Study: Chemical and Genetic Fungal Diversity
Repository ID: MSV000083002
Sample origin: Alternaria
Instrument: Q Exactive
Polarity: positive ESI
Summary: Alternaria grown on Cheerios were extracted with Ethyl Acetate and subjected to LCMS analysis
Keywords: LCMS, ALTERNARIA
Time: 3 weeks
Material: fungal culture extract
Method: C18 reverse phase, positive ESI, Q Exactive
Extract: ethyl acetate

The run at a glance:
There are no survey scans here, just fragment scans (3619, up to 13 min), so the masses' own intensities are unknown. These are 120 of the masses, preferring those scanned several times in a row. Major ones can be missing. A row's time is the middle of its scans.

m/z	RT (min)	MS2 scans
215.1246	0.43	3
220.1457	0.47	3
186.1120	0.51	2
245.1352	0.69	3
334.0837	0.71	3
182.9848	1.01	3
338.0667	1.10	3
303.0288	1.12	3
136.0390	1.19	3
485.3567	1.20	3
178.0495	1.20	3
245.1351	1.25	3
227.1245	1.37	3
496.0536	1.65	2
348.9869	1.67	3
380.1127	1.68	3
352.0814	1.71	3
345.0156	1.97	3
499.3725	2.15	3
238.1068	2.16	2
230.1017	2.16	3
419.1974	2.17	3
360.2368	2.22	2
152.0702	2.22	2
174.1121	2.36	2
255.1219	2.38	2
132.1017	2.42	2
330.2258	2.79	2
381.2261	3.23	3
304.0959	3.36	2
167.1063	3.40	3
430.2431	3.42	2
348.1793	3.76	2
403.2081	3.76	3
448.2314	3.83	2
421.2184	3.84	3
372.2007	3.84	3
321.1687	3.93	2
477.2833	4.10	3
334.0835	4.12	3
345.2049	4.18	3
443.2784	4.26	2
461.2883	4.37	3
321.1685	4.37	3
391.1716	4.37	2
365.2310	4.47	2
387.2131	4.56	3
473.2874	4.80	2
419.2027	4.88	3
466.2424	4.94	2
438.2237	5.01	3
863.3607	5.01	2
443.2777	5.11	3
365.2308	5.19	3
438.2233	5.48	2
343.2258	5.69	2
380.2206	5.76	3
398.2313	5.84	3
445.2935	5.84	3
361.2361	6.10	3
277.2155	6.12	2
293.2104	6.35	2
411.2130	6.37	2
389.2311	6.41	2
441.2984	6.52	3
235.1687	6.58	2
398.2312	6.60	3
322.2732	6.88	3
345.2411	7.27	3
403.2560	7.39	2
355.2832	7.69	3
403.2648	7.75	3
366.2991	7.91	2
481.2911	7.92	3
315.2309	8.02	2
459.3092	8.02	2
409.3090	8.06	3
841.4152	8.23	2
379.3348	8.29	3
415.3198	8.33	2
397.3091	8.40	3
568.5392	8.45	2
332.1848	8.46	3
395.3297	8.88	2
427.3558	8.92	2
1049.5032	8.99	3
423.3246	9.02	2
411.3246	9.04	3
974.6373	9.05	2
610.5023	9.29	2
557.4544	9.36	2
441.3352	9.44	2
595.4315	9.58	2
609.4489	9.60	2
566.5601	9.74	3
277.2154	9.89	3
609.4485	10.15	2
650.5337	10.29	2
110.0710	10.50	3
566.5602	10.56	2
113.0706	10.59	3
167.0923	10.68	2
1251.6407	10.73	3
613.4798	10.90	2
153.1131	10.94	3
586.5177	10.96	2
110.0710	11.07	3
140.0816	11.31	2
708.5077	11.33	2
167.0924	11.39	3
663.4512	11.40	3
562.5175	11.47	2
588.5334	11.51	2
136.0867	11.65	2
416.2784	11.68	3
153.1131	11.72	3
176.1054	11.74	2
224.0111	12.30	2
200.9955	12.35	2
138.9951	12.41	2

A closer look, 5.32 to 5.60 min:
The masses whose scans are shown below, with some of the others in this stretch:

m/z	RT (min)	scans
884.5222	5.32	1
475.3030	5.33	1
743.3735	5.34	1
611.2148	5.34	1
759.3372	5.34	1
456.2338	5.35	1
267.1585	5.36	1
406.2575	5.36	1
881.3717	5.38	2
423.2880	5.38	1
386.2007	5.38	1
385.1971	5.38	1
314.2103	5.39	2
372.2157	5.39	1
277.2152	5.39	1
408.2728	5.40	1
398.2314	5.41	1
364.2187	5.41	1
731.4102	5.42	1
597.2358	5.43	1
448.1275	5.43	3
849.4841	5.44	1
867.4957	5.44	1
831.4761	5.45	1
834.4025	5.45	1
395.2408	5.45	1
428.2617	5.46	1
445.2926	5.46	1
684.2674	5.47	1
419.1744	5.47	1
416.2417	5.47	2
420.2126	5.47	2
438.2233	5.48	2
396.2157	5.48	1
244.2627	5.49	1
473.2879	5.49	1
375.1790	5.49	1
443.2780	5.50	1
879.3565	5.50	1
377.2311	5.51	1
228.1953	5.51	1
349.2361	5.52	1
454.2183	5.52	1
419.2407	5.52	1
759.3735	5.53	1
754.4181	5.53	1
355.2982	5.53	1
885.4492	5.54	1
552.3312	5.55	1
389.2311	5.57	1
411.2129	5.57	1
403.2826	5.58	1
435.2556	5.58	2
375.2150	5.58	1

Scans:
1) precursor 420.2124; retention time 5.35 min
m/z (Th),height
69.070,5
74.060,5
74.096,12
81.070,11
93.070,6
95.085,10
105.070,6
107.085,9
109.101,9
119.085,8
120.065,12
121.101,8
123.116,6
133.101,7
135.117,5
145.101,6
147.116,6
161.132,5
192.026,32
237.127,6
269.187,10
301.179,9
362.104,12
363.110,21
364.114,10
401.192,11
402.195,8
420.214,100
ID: C24H31NNaO4+; most likely C24H31NO4 as [M+Na]+. No structure assigned.
Fragment ions:
69.070: C5H9+
74.060: C3H8NO+
74.096: C4H12N+
81.070: C6H9+
93.070: C7H9+
95.085: C7H11+
105.070: C8H9+
107.085: C8H11+
109.101: C8H13+
119.085: C9H11+
120.065: C4H10NO3+
123.116: C9H15+
133.101: C10H13+
135.117: C10H15+
145.101: C11H13+
147.116: C11H15+
161.132: C12H17+
192.026: C7H7NNaO4+
237.127: C17H17O+
269.187: C17H26NaO+
301.179: C19H25O3+
420.214: C24H31NNaO4+ (precursor)

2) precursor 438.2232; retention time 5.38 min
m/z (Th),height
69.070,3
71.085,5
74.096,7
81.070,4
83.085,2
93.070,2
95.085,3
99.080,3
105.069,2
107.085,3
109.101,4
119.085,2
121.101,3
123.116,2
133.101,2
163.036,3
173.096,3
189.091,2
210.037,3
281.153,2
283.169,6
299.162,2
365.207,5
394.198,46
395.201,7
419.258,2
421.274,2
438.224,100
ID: C24H33NNaO5+; most likely C24H33NO5 as [M+Na]+. No structure assigned. This scan alone may not settle the call.
Fragment ions:
69.070: C5H9+
71.085: C5H11+
74.096: C4H12N+
81.070: C6H9+
93.070: C7H9+
95.085: C7H11+
99.080: C6H11O+
105.069: C8H9+
107.085: C8H11+
109.101: C8H13+
119.085: C9H11+
123.116: C9H15+
133.101: C10H13+
163.036: C7H8NaO3+
173.096: C12H13O+
210.037: C7H9NNaO5+
281.153: C19H21O2+
283.169: C19H23O2+
299.162: C17H24NaO3+
365.207: C22H30NaO3+
394.198: C22H29NNaO4+
438.224: C24H33NNaO5+ (precursor)

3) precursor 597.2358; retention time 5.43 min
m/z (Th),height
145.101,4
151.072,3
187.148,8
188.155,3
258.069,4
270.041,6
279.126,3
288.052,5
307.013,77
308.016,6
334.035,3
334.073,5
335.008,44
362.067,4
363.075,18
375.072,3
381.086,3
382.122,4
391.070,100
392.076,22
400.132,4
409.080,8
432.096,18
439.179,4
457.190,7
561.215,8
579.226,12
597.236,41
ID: Neutral losses: H2O to 579.226. Candidate ion formulas, none certain: C30H37N4O7S+ 0.32.

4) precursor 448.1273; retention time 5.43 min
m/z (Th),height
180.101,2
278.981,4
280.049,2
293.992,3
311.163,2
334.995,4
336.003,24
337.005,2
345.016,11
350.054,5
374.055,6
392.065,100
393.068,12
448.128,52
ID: Reads as metal adduct ion.

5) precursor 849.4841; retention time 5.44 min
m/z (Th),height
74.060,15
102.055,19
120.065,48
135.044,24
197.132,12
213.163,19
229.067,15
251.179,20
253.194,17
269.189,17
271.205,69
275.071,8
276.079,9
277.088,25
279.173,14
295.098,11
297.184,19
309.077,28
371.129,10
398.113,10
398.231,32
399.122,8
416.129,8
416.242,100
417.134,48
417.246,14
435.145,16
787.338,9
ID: By mass alone: 120.065 C4H10NO3+, 102.055 C4H8NO2+, 74.060 C3H8NO+.

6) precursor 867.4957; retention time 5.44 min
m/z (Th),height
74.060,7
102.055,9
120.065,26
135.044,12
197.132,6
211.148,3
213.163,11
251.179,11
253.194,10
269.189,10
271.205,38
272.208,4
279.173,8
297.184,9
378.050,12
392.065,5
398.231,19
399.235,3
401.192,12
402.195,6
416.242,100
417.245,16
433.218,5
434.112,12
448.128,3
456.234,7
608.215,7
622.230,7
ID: By mass alone: 120.065 C4H10NO3+, 102.055 C4H8NO2+, 74.060 C3H8NO+.

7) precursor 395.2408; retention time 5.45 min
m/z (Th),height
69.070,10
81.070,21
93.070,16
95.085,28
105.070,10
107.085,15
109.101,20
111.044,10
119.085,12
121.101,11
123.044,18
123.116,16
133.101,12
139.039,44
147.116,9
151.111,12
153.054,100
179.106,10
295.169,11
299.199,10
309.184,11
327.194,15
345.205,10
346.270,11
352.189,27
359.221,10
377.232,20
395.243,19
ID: C22H35O6+; most likely C22H34O6 as [M+H]+. No structure assigned.
Fragment ions:
69.070: C5H9+
81.070: C6H9+
93.070: C7H9+
95.085: C7H11+
105.070: C8H9+
107.085: C8H11+
109.101: C8H13+
111.044: C6H7O2+
119.085: C9H11+
123.044: C7H7O2+
123.116: C9H15+
133.101: C10H13+
139.039: C7H7O3+
147.116: C11H15+
151.111: C10H15O+
153.054: C8H9O3+
179.106: C11H15O2+
295.169: C20H23O2+
299.199: C20H27O2+
309.184: C21H25O2+
327.194: C21H27O3+
345.205: C21H29O4+
359.221: C22H31O4+
377.232: C22H33O5+
395.243: C22H35O6+ (precursor)

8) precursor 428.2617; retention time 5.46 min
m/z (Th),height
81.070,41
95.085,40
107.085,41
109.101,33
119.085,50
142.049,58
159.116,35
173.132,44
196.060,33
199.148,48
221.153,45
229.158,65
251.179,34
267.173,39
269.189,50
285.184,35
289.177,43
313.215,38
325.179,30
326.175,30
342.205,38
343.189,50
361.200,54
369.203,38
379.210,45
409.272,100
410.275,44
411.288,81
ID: Best ion formula, uncertain: C22H38NO7+. This scan alone may not settle the call.
Fragment ions:
81.070: C6H9+
95.085: C7H11+
107.085: C8H11+
109.101: C8H13+
119.085: C9H11+
159.116: C12H15+
173.132: C13H17+
196.060: C9H10NO4+
199.148: C15H19+
221.153: C14H21O2+
229.158: C16H21O+
251.179: C19H23+
267.173: C19H23O+
269.189: C19H25O+
285.184: C19H25O2+
313.215: C21H29O2+
325.179: C21H25O3+
326.175: C20H24NO3+
342.205: C21H28NO3+
343.189: C21H27O4+
361.200: C21H29O5+
379.210: C21H31O6+

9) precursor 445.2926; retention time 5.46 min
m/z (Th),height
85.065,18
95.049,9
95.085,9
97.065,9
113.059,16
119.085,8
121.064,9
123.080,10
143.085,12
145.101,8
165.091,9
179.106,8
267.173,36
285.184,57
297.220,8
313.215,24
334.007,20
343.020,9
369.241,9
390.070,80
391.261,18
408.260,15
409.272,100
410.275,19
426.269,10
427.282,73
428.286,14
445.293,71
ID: C27H41O5+; most likely C27H40O5 as [M+H]+. No structure assigned.
Fragment ions:
85.065: C5H9O+
95.049: C6H7O+
95.085: C7H11+
97.065: C6H9O+
113.059: C6H9O2+
119.085: C9H11+
121.064: C8H9O+
123.080: C8H11O+
143.085: C11H11+
145.101: C11H13+
165.091: C10H13O2+
179.106: C11H15O2+
267.173: C19H23O+
285.184: C19H25O2+
297.220: C21H29O+
313.215: C21H29O2+
369.241: C24H33O3+
391.261: C27H35O2+
409.272: C27H37O3+
427.282: C27H39O4+
445.293: C27H41O5+ (precursor)

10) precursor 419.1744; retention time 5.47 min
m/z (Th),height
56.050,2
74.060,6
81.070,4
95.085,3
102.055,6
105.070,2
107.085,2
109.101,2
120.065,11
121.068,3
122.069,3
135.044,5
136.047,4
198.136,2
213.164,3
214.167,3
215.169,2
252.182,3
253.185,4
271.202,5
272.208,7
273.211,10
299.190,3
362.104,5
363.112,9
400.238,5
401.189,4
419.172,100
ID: Neutral losses: C4H8 to 363.112. By mass alone: 120.065 C4H10NO3+, 109.101 C8H13+, 107.085 C8H11+, 105.070 C8H9+, 102.055 C4H8NO2+, 95.085 C7H11+, 81.070 C6H9+, 74.060 C3H8NO+, 56.050 C3H6N+.

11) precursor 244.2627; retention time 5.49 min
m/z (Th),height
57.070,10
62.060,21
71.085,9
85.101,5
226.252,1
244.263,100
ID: C15H34NO+; most likely C15H33NO as [M+H]+. No structure assigned.
Candidates for C15H33NO [M+H]+, with the chance of each:
2-(tridecan-2-ylamino)ethanol, CCCCCCCCCCCC(C)NCCO 16%
something else 84%
Fragment ions:
57.070: C4H9+
62.060: C2H8NO+
71.085: C5H11+
85.101: C6H13+
244.263: C15H34NO+ (precursor)

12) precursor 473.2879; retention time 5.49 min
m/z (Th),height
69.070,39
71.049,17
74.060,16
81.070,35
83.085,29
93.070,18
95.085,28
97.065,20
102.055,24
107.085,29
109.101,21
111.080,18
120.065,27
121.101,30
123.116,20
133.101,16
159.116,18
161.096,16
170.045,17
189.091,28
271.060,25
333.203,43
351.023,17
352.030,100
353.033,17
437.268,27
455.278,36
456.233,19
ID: The ion is C28H41O6+. This scan alone may not settle the call.
Fragment ions:
69.070: C5H9+
71.049: C4H7O+
81.070: C6H9+
83.085: C6H11+
93.070: C7H9+
95.085: C7H11+
97.065: C6H9O+
107.085: C8H11+
109.101: C8H13+
111.080: C7H11O+
123.116: C9H15+
133.101: C10H13+
159.116: C12H15+
161.096: C11H13O+
189.091: C12H13O2+
437.268: C28H37O4+
455.278: C28H39O5+

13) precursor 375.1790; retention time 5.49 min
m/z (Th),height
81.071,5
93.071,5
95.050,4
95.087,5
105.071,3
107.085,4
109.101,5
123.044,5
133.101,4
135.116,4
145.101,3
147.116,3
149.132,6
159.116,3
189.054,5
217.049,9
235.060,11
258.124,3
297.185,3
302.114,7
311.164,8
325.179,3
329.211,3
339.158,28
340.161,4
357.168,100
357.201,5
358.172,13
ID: C21H27O6+; most likely C21H26O6 as [M+H]+. No structure assigned.
Fragment ions:
109.101: C8H13+
123.044: C7H7O2+
135.116: C10H15+
149.132: C11H17+
189.054: C11H9O3+
217.049: C12H9O4+
235.060: C12H11O5+
311.164: C20H23O3+
339.158: C21H23O4+
357.168: C21H25O5+

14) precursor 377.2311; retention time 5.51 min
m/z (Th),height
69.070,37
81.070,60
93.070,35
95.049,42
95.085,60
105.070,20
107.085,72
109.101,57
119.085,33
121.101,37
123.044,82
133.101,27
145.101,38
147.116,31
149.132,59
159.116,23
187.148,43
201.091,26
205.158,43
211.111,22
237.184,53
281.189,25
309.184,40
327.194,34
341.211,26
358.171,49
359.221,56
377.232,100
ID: Appears at about the same time as scan 7, and together they fit one molecule, C22H34O6, as [M+H]+ there and [M+H-H2O]+ here. That would make the ion C22H33O5+.
Fragment ions:
69.070: C5H9+
81.070: C6H9+
93.070: C7H9+
95.049: C6H7O+
95.085: C7H11+
105.070: C8H9+
107.085: C8H11+
109.101: C8H13+
119.085: C9H11+
123.044: C7H7O2+
133.101: C10H13+
145.101: C11H13+
147.116: C11H15+
149.132: C11H17+
159.116: C12H15+
187.148: C14H19+
201.091: C13H13O2+
205.158: C14H21O+
237.184: C15H25O2+
281.189: C20H25O+
309.184: C21H25O2+
327.194: C21H27O3+
341.211: C22H29O3+
359.221: C22H31O4+
377.232: C22H33O5+ (precursor)

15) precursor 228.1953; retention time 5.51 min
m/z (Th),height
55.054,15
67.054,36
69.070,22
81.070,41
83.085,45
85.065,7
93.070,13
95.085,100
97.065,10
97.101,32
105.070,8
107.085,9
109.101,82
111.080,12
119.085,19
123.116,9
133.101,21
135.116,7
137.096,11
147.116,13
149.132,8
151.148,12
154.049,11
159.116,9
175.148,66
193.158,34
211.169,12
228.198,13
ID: The ion is C13H26NO2+.
Fragment ions:
55.054: C4H7+
67.054: C5H7+
69.070: C5H9+
81.070: C6H9+
83.085: C6H11+
85.065: C5H9O+
93.070: C7H9+
95.085: C7H11+
97.065: C6H9O+
97.101: C7H13+
105.070: C8H9+
107.085: C8H11+
109.101: C8H13+
111.080: C7H11O+
119.085: C9H11+
123.116: C9H15+
133.101: C10H13+
135.116: C10H15+
147.116: C11H15+
149.132: C11H17+
151.148: C11H19+
175.148: C13H19+
193.158: C13H21O+
211.169: C13H23O2+
228.198: C13H26NO2+ (precursor)

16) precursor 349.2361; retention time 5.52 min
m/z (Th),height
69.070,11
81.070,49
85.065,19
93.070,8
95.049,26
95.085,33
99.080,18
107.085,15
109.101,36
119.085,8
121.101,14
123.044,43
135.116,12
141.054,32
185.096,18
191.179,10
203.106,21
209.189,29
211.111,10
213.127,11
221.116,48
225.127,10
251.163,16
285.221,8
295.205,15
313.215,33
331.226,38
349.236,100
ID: The ion is C21H33O4+. Likely class: Prenol lipids.
Fragment ions:
69.070: C5H9+
81.070: C6H9+
85.065: C5H9O+
93.070: C7H9+
95.049: C6H7O+
95.085: C7H11+
99.080: C6H11O+
107.085: C8H11+
109.101: C8H13+
119.085: C9H11+
123.044: C7H7O2+
135.116: C10H15+
141.054: C7H9O3+
185.096: C13H13O+
191.179: C14H23+
203.106: C13H15O2+
209.189: C14H25O+
221.116: C13H17O3+
251.163: C15H23O3+
285.221: C20H29O+
295.205: C21H27O+
313.215: C21H29O2+
331.226: C21H31O3+
349.236: C21H33O4+ (precursor)

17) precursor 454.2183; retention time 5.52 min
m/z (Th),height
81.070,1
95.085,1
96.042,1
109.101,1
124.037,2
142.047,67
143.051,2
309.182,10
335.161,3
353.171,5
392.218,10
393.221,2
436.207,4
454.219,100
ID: C24H33NNaO6+; most likely C24H33NO6 as [M+Na]+. No structure assigned.
Fragment ions:
142.047: C4H9NNaO3+
309.182: C19H26NaO2+
335.161: C20H24NaO3+
353.171: C20H26NaO4+
392.218: C23H31NNaO3+
436.207: C24H31NNaO5+
454.219: C24H33NNaO6+ (precursor)

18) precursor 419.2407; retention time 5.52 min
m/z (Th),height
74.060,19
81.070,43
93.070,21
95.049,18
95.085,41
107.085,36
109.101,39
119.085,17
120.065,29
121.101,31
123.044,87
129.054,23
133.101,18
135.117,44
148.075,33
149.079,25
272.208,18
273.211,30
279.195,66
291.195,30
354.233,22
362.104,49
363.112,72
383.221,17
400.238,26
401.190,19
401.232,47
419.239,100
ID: Best ion formula, uncertain: C24H35O6+. This scan alone may not settle the call.
Candidates, with the chance of each:
Skeletocutin E, CC1=C(CCCCCCCCCCCCCCC2=C(C)C(=O)OC2=O)C(=O)OC1=O as [M+H]+ 19%
Skeletocutin J, CC1=C(CCCCCCCCCCCCCCC=C(CC(=O)O)C(=O)O)C(=O)OC1=O as [M+H-H2O]+ 3%
CC(C)C1=CC23CCC4C(C)(C(=O)O)CCCC4(C)C2CC1C(C(=O)O)C3C(=O)O as [M+H]+ 3%
something else 75%
Fragment ions:
81.070: C6H9+
93.070: C7H9+
95.049: C6H7O+
95.085: C7H11+
107.085: C8H11+
109.101: C8H13+
119.085: C9H11+
123.044: C7H7O2+
129.054: C6H9O3+
133.101: C10H13+
135.117: C10H15+
279.195: C17H27O3+
291.195: C18H27O3+
383.221: C24H31O4+
401.232: C24H33O5+
419.239: C24H35O6+ (precursor)

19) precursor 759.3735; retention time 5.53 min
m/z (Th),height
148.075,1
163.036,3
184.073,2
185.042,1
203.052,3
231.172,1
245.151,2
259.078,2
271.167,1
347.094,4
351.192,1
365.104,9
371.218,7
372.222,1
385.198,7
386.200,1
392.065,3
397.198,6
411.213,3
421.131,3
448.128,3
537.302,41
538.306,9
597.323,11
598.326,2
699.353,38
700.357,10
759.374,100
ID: Neutral losses: C2H4O2 to 699.353, C6H10O5 to 597.323.

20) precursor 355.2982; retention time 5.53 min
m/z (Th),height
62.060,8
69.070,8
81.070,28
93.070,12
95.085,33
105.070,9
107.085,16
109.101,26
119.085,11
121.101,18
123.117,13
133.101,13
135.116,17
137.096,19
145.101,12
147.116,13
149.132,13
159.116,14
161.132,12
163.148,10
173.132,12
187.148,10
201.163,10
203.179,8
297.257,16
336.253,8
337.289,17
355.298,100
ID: The ion is C25H39O+.
Fragment ions:
69.070: C5H9+
81.070: C6H9+
93.070: C7H9+
95.085: C7H11+
105.070: C8H9+
107.085: C8H11+
109.101: C8H13+
119.085: C9H11+
123.117: C9H15+
133.101: C10H13+
135.116: C10H15+
137.096: C9H13O+
145.101: C11H13+
147.116: C11H15+
149.132: C11H17+
159.116: C12H15+
161.132: C12H17+
163.148: C12H19+
173.132: C13H17+
187.148: C14H19+
201.163: C15H21+
203.179: C15H23+
297.257: C22H33+
337.289: C25H37+
355.298: C25H39O+ (precursor)

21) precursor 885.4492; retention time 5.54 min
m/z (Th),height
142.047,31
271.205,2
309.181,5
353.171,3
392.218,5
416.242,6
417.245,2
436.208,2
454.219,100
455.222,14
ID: Elutes with scan 17, and together they fit one molecule, C24H33NO6, as [M+Na]+ there and [2M+Na]+ here. So this ion is probably C48H66N2NaO12+.
Fragment ions:
142.047: C4H9NNaO3+
309.181: C19H26NaO2+
392.218: C23H31NNaO3+
416.242: C24H34NO5+
454.219: C24H33NNaO6+

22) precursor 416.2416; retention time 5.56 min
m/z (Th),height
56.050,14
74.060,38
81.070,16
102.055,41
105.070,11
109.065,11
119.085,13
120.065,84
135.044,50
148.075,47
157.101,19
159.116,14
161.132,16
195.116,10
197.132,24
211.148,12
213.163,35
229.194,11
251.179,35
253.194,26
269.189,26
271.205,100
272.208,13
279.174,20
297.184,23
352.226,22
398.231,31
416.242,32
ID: The ion is C24H34NO5+.
Fragment ions:
56.050: C3H6N+
74.060: C3H8NO+
81.070: C6H9+
102.055: C4H8NO2+
105.070: C8H9+
109.065: C7H9O+
119.085: C9H11+
120.065: C4H10NO3+
135.044: C8H7O2+
148.075: C9H10NO+
157.101: C12H13+
159.116: C12H15+
161.132: C12H17+
195.116: C15H15+
197.132: C15H17+
211.148: C16H19+
213.163: C16H21+
229.194: C17H25+
251.179: C19H23+
253.194: C19H25+
269.189: C19H25O+
271.205: C19H27O+
279.174: C20H23O+
297.184: C20H25O2+
352.226: C23H30NO2+
398.231: C24H32NO4+
416.242: C24H34NO5+ (precursor)

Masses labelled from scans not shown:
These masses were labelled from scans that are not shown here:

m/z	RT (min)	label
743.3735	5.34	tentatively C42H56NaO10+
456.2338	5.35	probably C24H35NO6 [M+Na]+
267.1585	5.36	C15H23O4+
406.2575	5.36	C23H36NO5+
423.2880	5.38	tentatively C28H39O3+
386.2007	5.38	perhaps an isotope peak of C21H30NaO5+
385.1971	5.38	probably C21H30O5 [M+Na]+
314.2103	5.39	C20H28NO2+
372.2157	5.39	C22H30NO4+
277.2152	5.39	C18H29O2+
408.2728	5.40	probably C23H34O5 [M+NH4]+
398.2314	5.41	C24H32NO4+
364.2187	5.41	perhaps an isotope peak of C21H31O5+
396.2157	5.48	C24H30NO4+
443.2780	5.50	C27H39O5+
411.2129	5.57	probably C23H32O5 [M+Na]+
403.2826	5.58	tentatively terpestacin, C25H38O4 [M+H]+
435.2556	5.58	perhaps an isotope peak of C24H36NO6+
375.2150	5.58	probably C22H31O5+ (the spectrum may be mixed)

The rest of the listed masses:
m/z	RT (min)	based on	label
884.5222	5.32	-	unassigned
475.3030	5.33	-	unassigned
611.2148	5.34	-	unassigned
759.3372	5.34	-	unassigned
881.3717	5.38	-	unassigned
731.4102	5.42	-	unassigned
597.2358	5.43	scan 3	unassigned
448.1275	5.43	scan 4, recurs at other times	probably a metal adduct ion (perhaps background, or a peak's tail)
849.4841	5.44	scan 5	unassigned
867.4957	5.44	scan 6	unassigned
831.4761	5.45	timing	probably [2M+H]+ of the molecule that gives 438.2233 (C24H33NO5)
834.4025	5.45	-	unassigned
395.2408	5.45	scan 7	probably C22H34O6 [M+H]+
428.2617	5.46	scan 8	tentatively C22H38NO7+
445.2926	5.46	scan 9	probably C27H40O5 [M+H]+
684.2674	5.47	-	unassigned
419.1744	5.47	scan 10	unassigned
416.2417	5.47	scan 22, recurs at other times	C24H34NO5+ (perhaps background, or a peak's tail)
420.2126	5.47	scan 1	probably C24H31NO4 [M+Na]+
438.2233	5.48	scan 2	probably C24H33NO5 [M+Na]+
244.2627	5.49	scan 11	probably C15H33NO [M+H]+
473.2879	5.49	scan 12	probably C28H41O6+
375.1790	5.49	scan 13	probably C21H26O6 [M+H]+
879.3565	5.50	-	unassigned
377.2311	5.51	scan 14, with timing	probably [M+H-H2O]+ of the molecule that gives 395.2408 (C22H34O6)
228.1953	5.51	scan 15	C13H26NO2+
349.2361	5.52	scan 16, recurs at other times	C21H33O4+ (perhaps background, or a peak's tail)
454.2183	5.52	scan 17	probably C24H33NO6 [M+Na]+
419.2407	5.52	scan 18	tentatively C24H35O6+
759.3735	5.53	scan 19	unassigned
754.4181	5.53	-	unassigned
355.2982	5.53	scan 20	C25H39O+
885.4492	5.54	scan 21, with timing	probably [2M+Na]+ of the molecule that gives 454.2183 (C24H33NO6)
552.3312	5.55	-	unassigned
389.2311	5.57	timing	probably [M+H]+ of the molecule that gives 411.2129 (C23H32O5)

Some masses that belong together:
- At 5.45 min, 2 masses probably come from one molecule, C22H34O6: 395.2408 [M+H]+ and 377.2311 [M+H-H2O]+.
- At 5.48 min, 2 masses probably come from one molecule, C24H33NO5: 438.2233 [M+Na]+ and 831.4761 [2M+H]+.
- At 5.52 min, 2 masses probably come from one molecule, C24H33NO6: 454.2183 [M+Na]+ and 885.4492 [2M+Na]+.
- At 5.57 min, 2 masses probably come from one molecule, C23H32O5: 411.2129 [M+Na]+ and 389.2311 [M+H]+.